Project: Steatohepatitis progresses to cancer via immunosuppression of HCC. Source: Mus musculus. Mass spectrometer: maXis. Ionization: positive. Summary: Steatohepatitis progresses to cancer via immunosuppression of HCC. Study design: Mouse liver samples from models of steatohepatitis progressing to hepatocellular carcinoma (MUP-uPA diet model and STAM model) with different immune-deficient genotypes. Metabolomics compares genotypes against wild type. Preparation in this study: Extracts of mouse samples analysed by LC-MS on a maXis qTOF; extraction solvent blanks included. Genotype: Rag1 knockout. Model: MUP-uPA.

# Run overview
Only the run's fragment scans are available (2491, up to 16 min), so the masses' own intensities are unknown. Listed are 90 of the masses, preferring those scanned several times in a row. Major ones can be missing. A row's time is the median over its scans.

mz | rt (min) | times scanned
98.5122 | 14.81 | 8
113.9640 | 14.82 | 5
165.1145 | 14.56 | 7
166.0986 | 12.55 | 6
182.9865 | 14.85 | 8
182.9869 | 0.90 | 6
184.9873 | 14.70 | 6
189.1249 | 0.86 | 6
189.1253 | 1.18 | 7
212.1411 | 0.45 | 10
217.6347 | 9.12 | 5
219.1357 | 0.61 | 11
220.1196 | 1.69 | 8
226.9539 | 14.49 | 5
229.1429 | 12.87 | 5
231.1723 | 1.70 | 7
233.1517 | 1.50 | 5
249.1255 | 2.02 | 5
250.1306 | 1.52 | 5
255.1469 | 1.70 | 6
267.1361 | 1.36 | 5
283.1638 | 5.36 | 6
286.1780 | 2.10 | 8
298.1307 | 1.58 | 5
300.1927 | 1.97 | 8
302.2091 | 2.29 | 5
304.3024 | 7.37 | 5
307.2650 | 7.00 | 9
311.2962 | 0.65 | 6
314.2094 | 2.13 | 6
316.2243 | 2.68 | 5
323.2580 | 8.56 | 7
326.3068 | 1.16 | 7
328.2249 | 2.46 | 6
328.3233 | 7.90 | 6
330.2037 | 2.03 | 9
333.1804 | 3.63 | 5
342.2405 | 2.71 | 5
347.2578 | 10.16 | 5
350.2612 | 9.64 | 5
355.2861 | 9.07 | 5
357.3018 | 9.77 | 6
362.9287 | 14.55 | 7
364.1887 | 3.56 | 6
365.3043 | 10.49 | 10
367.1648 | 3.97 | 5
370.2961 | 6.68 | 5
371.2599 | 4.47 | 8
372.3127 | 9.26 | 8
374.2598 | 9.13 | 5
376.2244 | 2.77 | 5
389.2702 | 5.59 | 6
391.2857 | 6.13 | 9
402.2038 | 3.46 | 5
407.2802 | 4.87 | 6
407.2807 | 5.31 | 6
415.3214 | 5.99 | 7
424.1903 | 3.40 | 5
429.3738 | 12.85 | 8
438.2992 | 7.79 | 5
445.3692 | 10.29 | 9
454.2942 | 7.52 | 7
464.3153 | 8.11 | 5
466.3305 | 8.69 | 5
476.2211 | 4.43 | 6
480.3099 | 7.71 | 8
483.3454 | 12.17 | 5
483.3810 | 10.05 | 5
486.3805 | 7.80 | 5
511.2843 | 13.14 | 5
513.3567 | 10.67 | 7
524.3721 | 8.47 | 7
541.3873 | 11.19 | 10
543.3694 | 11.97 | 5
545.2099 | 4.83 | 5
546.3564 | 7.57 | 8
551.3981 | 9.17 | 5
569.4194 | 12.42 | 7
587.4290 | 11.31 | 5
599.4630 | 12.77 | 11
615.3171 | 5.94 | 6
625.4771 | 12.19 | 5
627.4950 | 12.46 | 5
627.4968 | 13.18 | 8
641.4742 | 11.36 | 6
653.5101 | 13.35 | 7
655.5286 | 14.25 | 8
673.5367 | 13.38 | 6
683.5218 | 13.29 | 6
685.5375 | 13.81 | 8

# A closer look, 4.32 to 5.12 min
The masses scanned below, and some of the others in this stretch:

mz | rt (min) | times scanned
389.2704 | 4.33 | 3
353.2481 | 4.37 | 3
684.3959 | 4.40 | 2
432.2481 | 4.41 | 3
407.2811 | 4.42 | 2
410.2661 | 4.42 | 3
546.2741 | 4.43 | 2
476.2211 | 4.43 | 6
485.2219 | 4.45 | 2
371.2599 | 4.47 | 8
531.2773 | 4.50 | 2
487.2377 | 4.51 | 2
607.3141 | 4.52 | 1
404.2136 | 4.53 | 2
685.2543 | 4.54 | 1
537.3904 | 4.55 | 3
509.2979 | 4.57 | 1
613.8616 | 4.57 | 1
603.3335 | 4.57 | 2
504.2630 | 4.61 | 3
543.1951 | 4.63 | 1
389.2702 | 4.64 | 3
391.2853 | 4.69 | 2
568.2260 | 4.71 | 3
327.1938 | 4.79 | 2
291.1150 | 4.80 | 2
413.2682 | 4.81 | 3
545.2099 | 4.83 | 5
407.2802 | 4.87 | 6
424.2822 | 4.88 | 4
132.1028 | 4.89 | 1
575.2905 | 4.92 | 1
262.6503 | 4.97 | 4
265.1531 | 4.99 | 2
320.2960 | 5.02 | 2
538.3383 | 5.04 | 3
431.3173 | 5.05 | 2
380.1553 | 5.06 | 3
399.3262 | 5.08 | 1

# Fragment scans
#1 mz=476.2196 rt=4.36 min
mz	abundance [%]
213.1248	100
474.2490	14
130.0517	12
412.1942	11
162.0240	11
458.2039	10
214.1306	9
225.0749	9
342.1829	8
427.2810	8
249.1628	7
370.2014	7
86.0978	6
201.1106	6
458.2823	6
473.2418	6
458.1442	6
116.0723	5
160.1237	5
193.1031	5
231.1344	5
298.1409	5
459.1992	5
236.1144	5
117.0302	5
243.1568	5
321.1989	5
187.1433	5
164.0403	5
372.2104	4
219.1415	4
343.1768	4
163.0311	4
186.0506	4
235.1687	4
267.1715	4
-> Small ions: 116.0723 C5H10NO2+, 86.0978 C5H12N+. No confident formula. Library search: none.

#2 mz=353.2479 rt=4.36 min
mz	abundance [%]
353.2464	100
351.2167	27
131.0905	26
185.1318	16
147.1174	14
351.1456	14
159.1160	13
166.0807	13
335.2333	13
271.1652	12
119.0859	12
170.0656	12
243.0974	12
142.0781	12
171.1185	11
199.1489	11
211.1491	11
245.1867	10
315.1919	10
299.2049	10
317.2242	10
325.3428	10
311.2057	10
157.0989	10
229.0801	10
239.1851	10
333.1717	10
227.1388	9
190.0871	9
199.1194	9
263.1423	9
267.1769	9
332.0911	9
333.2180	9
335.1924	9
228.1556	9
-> The ion is C24H33O2+. This scan alone may not settle the call.

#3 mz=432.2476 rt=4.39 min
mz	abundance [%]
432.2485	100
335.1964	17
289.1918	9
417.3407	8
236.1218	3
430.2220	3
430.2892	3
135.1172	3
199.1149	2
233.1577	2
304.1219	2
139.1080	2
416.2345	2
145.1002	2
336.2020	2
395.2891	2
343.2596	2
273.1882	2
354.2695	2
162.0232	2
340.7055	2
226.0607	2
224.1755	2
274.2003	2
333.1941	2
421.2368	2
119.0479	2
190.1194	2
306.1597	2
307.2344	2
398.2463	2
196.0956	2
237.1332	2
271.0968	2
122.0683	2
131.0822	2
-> C21H35N3NaO5+; most likely C21H35N3O5 as [M+Na]+. No structure assigned. Another ion of the same compound would help confirm this. Confidence 0.92.
Peak assignments:
- 122.0683 C4H9N3Na+
- 135.1172 C10H15+
- 199.1149 C14H15O+
- 236.1218 C15H14N3+
- 271.0968 C14H16NaO4+ (loss of C7H19N3O)
- 273.1882 C18H25O2+ (loss of C3H10N3NaO3)
- 274.2003 C14H28NO4+ (loss of C7H7N2NaO)
- 307.2344 C16H32N2NaO2+ (loss of C5H3NO3)
- 432.2485 C21H35N3NaO5+ precursor

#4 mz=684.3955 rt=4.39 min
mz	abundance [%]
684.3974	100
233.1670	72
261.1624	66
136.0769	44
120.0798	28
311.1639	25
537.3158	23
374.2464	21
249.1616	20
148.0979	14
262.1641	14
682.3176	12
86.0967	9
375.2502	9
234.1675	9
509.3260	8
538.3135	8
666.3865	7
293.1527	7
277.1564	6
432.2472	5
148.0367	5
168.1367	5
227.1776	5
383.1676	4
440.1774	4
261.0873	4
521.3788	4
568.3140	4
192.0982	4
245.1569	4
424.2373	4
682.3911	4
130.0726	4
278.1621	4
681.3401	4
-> C36H54N5O8+; most likely C36H53N5O8 as [M+H]+. No structure assigned. Confidence 0.96. Class: Carboxylic acids and derivatives.
Peak assignments:
- 86.0967 C5H12N+
- 120.0798 C8H10N+
- 136.0769 C8H10NO+
- 148.0367 C3H6N3O4+
- 148.0979 C6H14NO3+
- 192.0982 C6H14N3O4+
- 227.1776 C12H23N2O2+
- 233.1670 C14H21N2O+
- 245.1569 C16H21O2+
- 249.1616 C14H21N2O2+
- 277.1564 C15H21N2O3+
- 383.1676 C19H27O8+
- 521.3788 C33H49N2O3+ (loss of C3H5N3O5)
- 666.3865 C36H52N5O7+ (loss of H2O)

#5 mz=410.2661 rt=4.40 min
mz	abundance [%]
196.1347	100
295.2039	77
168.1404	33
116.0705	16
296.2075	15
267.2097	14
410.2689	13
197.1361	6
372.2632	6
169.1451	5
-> Appears at about the same time as scan 3, and the two masses fit one molecule, C21H35N3O5, as [M+Na]+ there and [M+H]+ here. That would make the ion C21H36N3O5+.
Peak assignments:
- 116.0705 C5H10NO2+
- 168.1404 C10H18NO+
- 196.1347 C11H18NO2+
- 295.2039 C16H27N2O3+ (loss of C5H9NO2)
- 410.2689 C21H36N3O5+ precursor

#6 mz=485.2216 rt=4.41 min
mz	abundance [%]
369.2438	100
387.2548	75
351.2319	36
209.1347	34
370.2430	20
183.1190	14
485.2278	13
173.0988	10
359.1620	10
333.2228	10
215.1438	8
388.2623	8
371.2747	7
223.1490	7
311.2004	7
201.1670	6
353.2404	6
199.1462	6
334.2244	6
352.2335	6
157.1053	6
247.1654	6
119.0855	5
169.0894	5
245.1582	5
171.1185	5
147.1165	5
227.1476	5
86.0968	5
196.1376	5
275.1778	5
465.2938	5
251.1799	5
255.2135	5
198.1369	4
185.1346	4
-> The ion is C24H37O8S+. Confidence 0.99. Class: Steroids and steroid derivatives.
Peak assignments:
- 119.0855 C9H11+
- 147.1165 C11H15+
- 157.1053 C9H17S+
- 171.1185 C13H15+
- 185.1346 C14H17+
- 215.1438 C15H19O+
- 223.1490 C17H19+
- 227.1476 C13H23OS+
- 245.1582 C13H25O2S+
- 251.1799 C19H23+
- 275.1778 C21H23+
- 311.2004 C21H27O2+
- 333.2228 C21H33OS+ (loss of C3H4O7)
- 369.2438 C21H37O3S+ (loss of C3O5)
- 387.2548 C24H35O4+ (loss of H2O4S)
- 485.2278 C24H37O8S+ precursor

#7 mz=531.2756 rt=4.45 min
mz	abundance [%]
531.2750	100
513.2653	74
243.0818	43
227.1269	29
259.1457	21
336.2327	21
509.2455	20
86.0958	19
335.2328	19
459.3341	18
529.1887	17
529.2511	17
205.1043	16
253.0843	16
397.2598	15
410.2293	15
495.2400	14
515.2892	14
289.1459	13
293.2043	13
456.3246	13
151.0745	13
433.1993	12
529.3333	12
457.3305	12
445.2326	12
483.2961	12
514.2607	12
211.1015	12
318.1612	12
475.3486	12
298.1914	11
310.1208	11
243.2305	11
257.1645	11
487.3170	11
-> Precursor loses H2O to 513.2653. Small ions: 86.0958 C5H12N+. Often a marker: 86.0958 (leucine or isoleucine immonium); isomers are possible. Formula candidates: C31H36FN4O3+ 0.13. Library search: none.

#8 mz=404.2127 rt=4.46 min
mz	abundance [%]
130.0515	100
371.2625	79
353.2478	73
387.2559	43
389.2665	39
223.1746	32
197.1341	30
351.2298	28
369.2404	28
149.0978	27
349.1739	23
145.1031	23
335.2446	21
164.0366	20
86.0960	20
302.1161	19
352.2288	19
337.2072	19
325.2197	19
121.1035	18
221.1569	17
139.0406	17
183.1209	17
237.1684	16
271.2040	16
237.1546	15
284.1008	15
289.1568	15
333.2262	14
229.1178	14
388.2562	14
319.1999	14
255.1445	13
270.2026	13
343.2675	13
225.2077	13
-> Ion formula probably C19H34NO6S+. This scan alone may not settle the call.

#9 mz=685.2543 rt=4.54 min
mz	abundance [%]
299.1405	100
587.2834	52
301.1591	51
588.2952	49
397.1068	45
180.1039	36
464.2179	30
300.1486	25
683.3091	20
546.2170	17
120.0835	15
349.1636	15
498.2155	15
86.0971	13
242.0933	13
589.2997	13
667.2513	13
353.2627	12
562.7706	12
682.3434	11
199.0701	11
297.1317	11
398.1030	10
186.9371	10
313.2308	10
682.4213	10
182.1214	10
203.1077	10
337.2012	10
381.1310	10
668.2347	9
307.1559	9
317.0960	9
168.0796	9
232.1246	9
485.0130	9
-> Precursor loses H2O to 667.2513, H3PO4 to 587.2834. Small ions: 86.0971 C5H12N+. No confident formula. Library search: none.

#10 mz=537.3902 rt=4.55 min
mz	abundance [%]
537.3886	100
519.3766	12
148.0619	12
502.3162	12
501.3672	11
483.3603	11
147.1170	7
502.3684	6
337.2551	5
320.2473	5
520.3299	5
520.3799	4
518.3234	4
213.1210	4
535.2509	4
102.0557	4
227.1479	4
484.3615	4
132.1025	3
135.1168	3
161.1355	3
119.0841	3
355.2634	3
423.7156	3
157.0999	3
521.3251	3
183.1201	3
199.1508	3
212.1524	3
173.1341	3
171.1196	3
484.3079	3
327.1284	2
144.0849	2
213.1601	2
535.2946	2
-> The ion is C30H53N2O6+. Confidence 0.96.
Ranked candidates for C30H52N2O6 [M+H]+:
- 0.10 Lys-CA, CC(CCC(=O)NC(CCCCN)C(=O)O)C1CCC2C3C(O)CC4CC(O)CCC4(C)C3CC(O)C12C
- 0.90 none of these
Peak assignments:
- 102.0557 C4H8NO2+
- 132.1025 C6H14NO2+
- 135.1168 C10H15+
- 147.1170 C11H15+
- 148.0619 C5H10NO4+
- 171.1196 C13H15+
- 173.1341 C13H17+
- 199.1508 C15H19+
- 213.1601 C11H21N2O2+
- 355.2634 C19H35N2O4+ (loss of C11H18O2)
- 483.3603 C30H47N2O3+ (loss of 3 H2O)
- 501.3672 C30H49N2O4+ (loss of 2 H2O)
- 519.3766 C30H51N2O5+ (loss of H2O)
- 537.3886 C30H53N2O6+ precursor

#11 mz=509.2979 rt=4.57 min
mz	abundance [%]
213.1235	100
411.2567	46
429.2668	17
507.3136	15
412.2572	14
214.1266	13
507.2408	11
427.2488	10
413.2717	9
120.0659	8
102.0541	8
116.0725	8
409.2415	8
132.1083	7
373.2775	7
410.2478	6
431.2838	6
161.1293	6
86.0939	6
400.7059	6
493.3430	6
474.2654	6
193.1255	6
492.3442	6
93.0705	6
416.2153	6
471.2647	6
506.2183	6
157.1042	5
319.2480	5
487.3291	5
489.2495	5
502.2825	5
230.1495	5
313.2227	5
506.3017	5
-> Small ions: 120.0659 C4H10NO3+, 116.0725 C5H10NO2+, 102.0541 C4H8NO2+. No confident formula. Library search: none.

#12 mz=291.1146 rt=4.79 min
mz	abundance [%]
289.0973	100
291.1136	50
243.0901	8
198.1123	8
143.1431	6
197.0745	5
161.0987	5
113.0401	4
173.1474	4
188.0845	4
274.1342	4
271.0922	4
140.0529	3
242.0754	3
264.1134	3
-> Ion formula probably C18H15N2O2+. This scan alone may not settle the call.

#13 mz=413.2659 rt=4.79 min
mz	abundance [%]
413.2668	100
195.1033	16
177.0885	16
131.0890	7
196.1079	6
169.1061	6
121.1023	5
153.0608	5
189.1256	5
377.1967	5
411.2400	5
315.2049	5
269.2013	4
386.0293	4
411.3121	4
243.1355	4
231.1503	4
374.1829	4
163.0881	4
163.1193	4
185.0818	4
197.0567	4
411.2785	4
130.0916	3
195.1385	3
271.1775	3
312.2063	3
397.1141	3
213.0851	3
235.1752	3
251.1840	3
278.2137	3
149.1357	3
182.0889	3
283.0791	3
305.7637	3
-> Ion formula probably C24H38NaO4+. This scan alone may not settle the call.

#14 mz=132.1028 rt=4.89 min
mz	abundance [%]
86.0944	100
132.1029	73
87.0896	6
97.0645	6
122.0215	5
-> The ion is C6H14NO2+.

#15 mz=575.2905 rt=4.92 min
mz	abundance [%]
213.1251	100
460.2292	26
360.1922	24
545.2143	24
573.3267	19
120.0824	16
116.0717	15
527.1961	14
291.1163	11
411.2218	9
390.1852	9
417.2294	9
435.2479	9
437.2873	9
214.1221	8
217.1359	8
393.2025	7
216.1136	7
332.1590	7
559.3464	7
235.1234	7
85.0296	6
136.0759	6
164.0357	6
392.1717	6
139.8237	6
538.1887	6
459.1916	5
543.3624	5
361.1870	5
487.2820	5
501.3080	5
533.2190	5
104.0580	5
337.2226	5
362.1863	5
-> Small ions: 116.0717 C5H10NO2+, 85.0296 C4H5O2+. No confident formula. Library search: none.

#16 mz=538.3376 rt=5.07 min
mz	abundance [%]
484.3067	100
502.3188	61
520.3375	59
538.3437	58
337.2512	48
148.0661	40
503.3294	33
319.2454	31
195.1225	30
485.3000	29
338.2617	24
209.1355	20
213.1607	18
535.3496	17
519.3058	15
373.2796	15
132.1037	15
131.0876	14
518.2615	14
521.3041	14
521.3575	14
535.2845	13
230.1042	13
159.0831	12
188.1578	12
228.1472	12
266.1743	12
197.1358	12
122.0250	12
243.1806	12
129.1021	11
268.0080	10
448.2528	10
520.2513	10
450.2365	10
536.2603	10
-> Ion formula probably C29H48NO8+. Confidence 0.83.
Ranked candidates for C29H47NO8 [M+H]+:
- 0.15 Glu-CA, CC(CCC(=O)NC(CCC(=O)O)C(=O)O)C1CCC2C3C(O)CC4CC(O)CCC4(C)C3CC(O)C12C
- 0.85 none of these
Peak assignments:
- 122.0250 C6H4NO2+
- 131.0876 C10H11+
- 132.1037 C6H14NO2+
- 159.0831 C11H11O+
- 195.1225 C8H19O5+
- 197.1358 C15H17+
- 209.1355 C16H17+
- 230.1042 C10H16NO5+
- 484.3067 C29H42NO5+ (loss of 3 H2O)
- 502.3188 C29H44NO6+ (loss of 2 H2O)
- 538.3437 C29H48NO8+ precursor

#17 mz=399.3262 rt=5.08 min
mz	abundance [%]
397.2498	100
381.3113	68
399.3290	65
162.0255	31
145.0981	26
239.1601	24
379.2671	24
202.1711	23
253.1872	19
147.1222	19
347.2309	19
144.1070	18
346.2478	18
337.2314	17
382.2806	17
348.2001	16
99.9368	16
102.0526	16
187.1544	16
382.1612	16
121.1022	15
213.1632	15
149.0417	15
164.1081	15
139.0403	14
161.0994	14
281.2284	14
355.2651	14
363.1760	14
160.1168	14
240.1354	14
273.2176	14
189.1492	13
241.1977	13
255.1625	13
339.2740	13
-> Ion formula probably C27H43O2+. Some main peaks are unassigned, so the spectrum may be mixed.

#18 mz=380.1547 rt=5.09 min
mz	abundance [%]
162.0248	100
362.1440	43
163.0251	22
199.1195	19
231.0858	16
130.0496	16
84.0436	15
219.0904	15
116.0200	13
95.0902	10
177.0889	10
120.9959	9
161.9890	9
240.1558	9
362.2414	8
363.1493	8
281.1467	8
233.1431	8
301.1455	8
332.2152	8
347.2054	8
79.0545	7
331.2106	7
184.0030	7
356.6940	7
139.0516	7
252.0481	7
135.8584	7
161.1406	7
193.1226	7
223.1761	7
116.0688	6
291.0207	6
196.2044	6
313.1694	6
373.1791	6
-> Precursor loses H2O to 362.1440. Small ions: 161.1406 C6H17N4O+. No confident formula. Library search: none.

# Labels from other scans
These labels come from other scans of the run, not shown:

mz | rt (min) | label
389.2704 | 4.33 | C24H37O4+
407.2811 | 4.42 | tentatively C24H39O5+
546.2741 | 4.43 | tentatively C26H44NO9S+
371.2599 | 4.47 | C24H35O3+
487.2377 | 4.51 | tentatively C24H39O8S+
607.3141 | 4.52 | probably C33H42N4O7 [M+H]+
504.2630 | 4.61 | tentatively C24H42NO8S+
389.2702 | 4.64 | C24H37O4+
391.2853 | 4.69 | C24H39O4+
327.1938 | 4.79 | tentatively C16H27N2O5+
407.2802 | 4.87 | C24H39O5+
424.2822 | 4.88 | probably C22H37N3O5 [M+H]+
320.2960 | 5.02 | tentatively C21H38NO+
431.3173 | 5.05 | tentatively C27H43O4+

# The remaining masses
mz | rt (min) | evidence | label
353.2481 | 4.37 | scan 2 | probably C24H33O2+
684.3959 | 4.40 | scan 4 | probably C36H53N5O8 [M+H]+
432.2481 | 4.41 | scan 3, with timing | probably [M+Na]+ of the molecule that gives 410.2661 (C21H35N3O5)
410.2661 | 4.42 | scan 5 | probably C21H35N3O5 [M+H]+
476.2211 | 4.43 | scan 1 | unknown
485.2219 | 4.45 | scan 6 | C24H37O8S+
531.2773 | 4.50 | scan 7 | unknown
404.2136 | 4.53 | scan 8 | tentatively C19H34NO6S+
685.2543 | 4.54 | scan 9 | unknown
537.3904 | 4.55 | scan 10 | C30H53N2O6+
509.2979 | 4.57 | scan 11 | unknown
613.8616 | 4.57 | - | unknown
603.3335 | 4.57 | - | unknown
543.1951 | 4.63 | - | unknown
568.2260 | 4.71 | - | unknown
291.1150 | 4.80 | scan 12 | tentatively C18H15N2O2+
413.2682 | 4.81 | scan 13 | tentatively C24H38NaO4+
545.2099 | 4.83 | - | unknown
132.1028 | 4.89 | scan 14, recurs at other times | probably C6H14NO2+ (perhaps background, or a peak's tail)
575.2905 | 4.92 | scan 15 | unknown
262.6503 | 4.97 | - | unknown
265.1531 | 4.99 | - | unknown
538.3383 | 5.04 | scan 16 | tentatively C29H48NO8+
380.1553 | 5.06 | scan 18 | unknown
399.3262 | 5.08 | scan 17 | tentatively C27H43O2+ (the spectrum may be mixed)

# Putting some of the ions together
- At 4.42 min, 2 masses probably come from one molecule, C21H35N3O5: 410.2661 [M+H]+ and 432.2481 [M+Na]+.